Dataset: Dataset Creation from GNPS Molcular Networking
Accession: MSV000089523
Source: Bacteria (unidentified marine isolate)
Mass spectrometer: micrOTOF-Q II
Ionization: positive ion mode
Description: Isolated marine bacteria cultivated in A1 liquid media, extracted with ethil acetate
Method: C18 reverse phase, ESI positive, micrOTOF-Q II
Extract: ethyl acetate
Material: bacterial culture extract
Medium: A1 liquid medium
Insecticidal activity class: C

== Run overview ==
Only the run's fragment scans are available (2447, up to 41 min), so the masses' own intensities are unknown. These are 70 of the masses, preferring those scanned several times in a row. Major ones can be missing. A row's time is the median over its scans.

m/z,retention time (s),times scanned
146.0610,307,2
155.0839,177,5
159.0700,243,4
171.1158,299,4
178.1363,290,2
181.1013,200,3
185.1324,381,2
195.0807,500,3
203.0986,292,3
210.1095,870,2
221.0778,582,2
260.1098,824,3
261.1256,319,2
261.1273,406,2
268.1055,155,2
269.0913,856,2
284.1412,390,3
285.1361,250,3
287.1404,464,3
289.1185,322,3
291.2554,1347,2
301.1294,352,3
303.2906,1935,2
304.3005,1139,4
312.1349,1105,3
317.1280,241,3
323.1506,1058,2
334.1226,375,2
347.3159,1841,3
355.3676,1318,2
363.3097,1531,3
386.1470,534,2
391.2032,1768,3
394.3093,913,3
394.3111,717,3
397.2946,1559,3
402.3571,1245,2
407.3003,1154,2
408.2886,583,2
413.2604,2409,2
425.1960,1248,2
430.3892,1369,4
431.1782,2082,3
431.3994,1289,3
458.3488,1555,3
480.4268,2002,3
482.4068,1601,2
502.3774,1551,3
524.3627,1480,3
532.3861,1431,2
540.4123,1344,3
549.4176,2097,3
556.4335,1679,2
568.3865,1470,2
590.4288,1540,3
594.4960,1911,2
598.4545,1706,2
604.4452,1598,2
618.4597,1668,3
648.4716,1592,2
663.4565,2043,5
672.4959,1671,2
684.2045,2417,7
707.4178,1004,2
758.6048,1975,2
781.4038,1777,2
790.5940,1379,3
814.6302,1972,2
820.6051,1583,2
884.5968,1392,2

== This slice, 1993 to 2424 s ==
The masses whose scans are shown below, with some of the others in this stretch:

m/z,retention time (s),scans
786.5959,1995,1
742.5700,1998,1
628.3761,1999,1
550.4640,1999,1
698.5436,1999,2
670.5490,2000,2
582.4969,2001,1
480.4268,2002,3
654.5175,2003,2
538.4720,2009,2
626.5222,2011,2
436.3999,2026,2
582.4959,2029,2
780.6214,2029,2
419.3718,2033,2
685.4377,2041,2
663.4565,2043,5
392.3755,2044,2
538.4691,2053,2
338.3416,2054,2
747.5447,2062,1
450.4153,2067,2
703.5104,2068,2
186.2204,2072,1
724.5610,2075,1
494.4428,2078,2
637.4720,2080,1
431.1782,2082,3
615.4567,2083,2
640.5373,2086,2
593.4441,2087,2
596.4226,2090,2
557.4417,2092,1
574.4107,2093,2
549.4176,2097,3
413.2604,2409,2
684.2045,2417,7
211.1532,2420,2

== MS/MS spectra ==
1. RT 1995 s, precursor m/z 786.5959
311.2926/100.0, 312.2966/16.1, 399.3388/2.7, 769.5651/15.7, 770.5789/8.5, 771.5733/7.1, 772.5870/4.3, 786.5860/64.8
C40H84NO13+; most likely C40H80O13 as [M+NH4]+. No structure assigned. Confidence 0.83.
Structure candidates for C40H80O13 [M+NH4]+, most likely first: CCCCCCCCCCCCCCCCCC(=O)OCCOCCOCCOCCOCCOCCOCCOCCOCCOCCOCCO 0.46; not listed 0.54
Fragment ions: 786.5860 precursor; 769.5651 C40H81O13+; 311.2926 C20H39O2+

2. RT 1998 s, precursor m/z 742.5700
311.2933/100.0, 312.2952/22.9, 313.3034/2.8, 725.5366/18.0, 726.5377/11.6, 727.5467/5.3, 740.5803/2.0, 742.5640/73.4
[M+NH4]+ of C38H76O12; a weak lead is CCCCCCCCCCCCCCCCCC(=O)OCCOCCOCCOCCOCCOCCOCCOCCOCCOCCO or something close to it. Confidence 0.67.
Fragment ions: 742.5640 precursor; 726.5377 C37H76NO12+; 725.5366 C38H77O12+; 311.2933 C20H39O2+

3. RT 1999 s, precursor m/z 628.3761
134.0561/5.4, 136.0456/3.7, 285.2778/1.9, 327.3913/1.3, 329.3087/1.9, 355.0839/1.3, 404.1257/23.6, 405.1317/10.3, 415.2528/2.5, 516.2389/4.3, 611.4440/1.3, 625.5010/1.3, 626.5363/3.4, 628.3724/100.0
[M+H]+ of C38H49N3O5; probably Bemotrizinol, CCCCC(CC)COc1ccc(-c2nc(-c3ccc(OC)cc3)nc(-c3ccc(OCC(CC)CCCC)cc3O)n2)c(O)c1 or a near isomer. Confidence 0.90.
Structure candidates for C38H49N3O5 [M+H]+, most likely first: Bemotrizinol, CCCCC(CC)COc1ccc(-c2nc(-c3ccc(OC)cc3)nc(-c3ccc(OCC(CC)CCCC)cc3O)n2)c(O)c1 0.34; CCCCC(CC)COc1cc(O)cc(-c2nc(-c3ccc(OC)cc3)nc(-c3ccc(OCC(CC)CCCC)cc3O)n2)c1 0.05; not listed 0.61
Fragment ions: 628.3724 precursor; 415.2528 C24H35N2O4+; 404.1257 C22H18N3O5+; 285.2778 C18H37O2+; 134.0561 C3H8N3O3+

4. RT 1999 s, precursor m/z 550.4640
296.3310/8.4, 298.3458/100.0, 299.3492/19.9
Ion formula probably C30H64NO7+. This scan alone may not settle the call. Confidence 0.69.
Fragment ions: 298.3458 C20H44N+; 296.3310 C20H42N+

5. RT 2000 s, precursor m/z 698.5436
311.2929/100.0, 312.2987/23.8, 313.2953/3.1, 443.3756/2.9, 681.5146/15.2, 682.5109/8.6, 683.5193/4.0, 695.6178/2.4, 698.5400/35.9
[M+NH4]+ of C36H72O11; a weak lead is CCCCCCCCCCCCCCCCCC(=O)OCCOCCOCCOCCOCCOCCOCCOCCOCCO or something close to it. Confidence 0.69. Likely class: Fatty Acyls.
Fragment ions: 698.5400 precursor; 682.5109 C35H72NO11+; 681.5146 C36H73O11+; 311.2929 C20H39O2+

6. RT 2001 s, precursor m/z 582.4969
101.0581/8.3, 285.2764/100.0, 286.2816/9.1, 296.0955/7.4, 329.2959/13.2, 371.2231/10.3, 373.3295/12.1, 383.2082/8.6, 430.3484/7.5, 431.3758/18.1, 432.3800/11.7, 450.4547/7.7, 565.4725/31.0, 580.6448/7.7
Candidate ion formulas, none certain: C37H64N3O2+, score 0.12.

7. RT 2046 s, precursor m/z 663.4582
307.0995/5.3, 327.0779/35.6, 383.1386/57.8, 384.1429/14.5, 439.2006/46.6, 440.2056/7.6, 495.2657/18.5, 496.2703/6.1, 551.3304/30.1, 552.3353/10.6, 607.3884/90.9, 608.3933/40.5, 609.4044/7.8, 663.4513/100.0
Tris(2,4-di-tert-butylphenyl)phosphate, C42H63O4P, [M+H]+, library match (level 2). SMILES CC(C)(C)c1ccc(OP(=O)(Oc2ccc(C(C)(C)C)cc2C(C)(C)C)Oc2ccc(C(C)(C)C)cc2C(C)(C)C)c(C(C)(C)C)c1.
Fragment ions: 663.4513 precursor; 607.3884 C38H56O4P+; 551.3304 C34H48O4P+; 495.2657 C30H40O4P+; 439.2006 C26H32O4P+; 383.1386 C22H24O4P+

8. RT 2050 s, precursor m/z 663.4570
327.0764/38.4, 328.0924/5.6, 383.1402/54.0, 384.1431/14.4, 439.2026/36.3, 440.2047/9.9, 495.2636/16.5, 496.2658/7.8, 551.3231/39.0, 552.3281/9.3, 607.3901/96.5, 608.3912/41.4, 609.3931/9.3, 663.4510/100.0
Neutral formula C42H63O4P ([M+H]+); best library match Tris(2,4-di-tert-butylphenyl)phosphate, SMILES c1(OP(=O)(Oc2ccc(C(C)(C)C)cc2C(C)(C)C)Oc2ccc(C(C)(C)C)cc2C(C)(C)C)ccc(C(C)(C)C)cc1C(C)(C)C.
Fragment ions: 663.4510 precursor; 607.3901 C38H56O4P+; 495.2636 C30H40O4P+; 439.2026 C26H32O4P+; 383.1402 C22H24O4P+

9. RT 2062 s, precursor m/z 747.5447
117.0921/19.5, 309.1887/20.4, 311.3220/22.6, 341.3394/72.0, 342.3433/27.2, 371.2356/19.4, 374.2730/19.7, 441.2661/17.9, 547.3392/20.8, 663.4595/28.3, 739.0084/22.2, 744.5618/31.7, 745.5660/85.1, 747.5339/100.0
Low-mass fragments fit 117.0921 C6H13O2+.

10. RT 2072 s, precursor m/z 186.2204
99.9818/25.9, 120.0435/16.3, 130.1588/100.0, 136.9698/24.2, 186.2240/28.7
Ion formula probably C12H28N+. Confidence 0.72.
Fragment ions: 130.1588 C8H20N+

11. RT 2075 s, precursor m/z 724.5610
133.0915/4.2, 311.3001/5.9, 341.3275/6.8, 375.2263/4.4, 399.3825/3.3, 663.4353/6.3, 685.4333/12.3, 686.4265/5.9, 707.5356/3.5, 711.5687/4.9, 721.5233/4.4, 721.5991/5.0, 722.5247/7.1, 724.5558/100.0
Neutral losses: NH3 to 707.5356.

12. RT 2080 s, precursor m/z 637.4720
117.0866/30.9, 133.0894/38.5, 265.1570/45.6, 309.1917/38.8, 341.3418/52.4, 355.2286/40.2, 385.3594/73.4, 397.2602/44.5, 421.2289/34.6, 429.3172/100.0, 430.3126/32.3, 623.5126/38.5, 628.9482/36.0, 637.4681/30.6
Unassigned.

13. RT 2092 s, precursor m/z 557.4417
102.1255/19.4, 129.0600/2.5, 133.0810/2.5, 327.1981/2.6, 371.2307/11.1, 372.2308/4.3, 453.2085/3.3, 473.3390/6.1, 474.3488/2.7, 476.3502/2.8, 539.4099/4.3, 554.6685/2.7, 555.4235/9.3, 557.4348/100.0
Low-mass fragments fit 102.1255 C6H16N+.

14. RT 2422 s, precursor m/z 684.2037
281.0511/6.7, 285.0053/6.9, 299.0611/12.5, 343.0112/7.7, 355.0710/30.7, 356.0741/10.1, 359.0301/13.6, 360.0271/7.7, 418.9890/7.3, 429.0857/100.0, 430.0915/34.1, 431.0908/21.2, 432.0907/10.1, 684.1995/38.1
Reads as siloxane background ion. This scan alone may not settle the call. Confidence 0.93.

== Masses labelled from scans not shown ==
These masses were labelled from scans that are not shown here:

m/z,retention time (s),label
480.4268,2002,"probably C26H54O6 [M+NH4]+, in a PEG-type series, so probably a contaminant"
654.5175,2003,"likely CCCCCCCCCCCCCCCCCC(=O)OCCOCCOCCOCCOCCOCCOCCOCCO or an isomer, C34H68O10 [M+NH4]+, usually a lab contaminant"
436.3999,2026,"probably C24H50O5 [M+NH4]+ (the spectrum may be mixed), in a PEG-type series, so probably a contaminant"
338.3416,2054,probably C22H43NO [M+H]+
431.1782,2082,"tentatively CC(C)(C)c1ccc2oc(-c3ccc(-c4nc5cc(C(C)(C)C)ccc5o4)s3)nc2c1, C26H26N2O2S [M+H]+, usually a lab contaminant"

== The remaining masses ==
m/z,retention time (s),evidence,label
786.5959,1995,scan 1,probably C40H80O13 [M+NH4]+
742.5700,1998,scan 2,"tentatively CCCCCCCCCCCCCCCCCC(=O)OCCOCCOCCOCCOCCOCCOCCOCCOCCOCCO or an isomer, C38H76O12 [M+NH4]+, usually a lab contaminant"
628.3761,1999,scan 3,"likely Bemotrizinol or an isomer, C38H49N3O5 [M+H]+, usually a lab contaminant"
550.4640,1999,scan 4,tentatively C30H64NO7+
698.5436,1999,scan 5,"tentatively CCCCCCCCCCCCCCCCCC(=O)OCCOCCOCCOCCOCCOCCOCCOCCOCCO or an isomer, C36H72O11 [M+NH4]+, usually a lab contaminant"
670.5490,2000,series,"probably a PEG-type polymer or detergent, in a series 44.026 Da apart in neutral mass"
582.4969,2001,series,"probably a PEG-type polymer or detergent, in a series 44.026 Da apart in neutral mass"
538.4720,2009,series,"probably a PEG-type polymer or detergent, in a series 44.026 Da apart in neutral mass"
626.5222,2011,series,"probably a PEG-type polymer or detergent, in a series 44.026 Da apart in neutral mass"
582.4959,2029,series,"probably a PEG-type polymer or detergent, in a series 44.026 Da apart in neutral mass"
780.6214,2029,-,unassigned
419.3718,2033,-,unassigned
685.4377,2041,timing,"probably [M+Na]+ of the molecule that gives 663.4565 (putatively Tris(2,4-di-tert-butylphenyl)phosphate), usually a lab contaminant"
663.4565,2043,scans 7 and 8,"putatively Tris(2,4-di-tert-butylphenyl)phosphate, C42H63O4P [M+H]+, usually a lab contaminant"
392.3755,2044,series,"probably a PEG-type polymer or detergent, in a series 44.026 Da apart in neutral mass"
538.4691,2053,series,"probably a PEG-type polymer or detergent, in a series 44.026 Da apart in neutral mass"
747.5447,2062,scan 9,unassigned
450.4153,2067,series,"probably a PEG-type polymer or detergent, in a series 44.026 Da apart in neutral mass"
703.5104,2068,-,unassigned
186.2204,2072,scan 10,tentatively C12H28N+
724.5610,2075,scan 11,unassigned
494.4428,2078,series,"probably a PEG-type polymer or detergent, in a series 44.026 Da apart in neutral mass"
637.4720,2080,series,"probably a PEG-type polymer or detergent, in a series 44.026 Da apart in neutral mass"
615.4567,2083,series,"probably a PEG-type polymer or detergent, in a series 44.026 Da apart in neutral mass"
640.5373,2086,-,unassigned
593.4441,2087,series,"probably a PEG-type polymer or detergent, in a series 44.026 Da apart in neutral mass"
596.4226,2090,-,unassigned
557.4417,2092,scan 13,unassigned
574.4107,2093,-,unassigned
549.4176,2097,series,"probably a PEG-type polymer or detergent, in a series 44.026 Da apart in neutral mass"
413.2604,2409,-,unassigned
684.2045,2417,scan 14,probably a siloxane background ion
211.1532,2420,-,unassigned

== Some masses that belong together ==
- At 2043 s, 2 masses probably come from one molecule, putatively Tris(2,4-di-tert-butylphenyl)phosphate (C42H63O4P), usually a lab contaminant: 663.4565 [M+H]+ and 685.4377 [M+Na]+.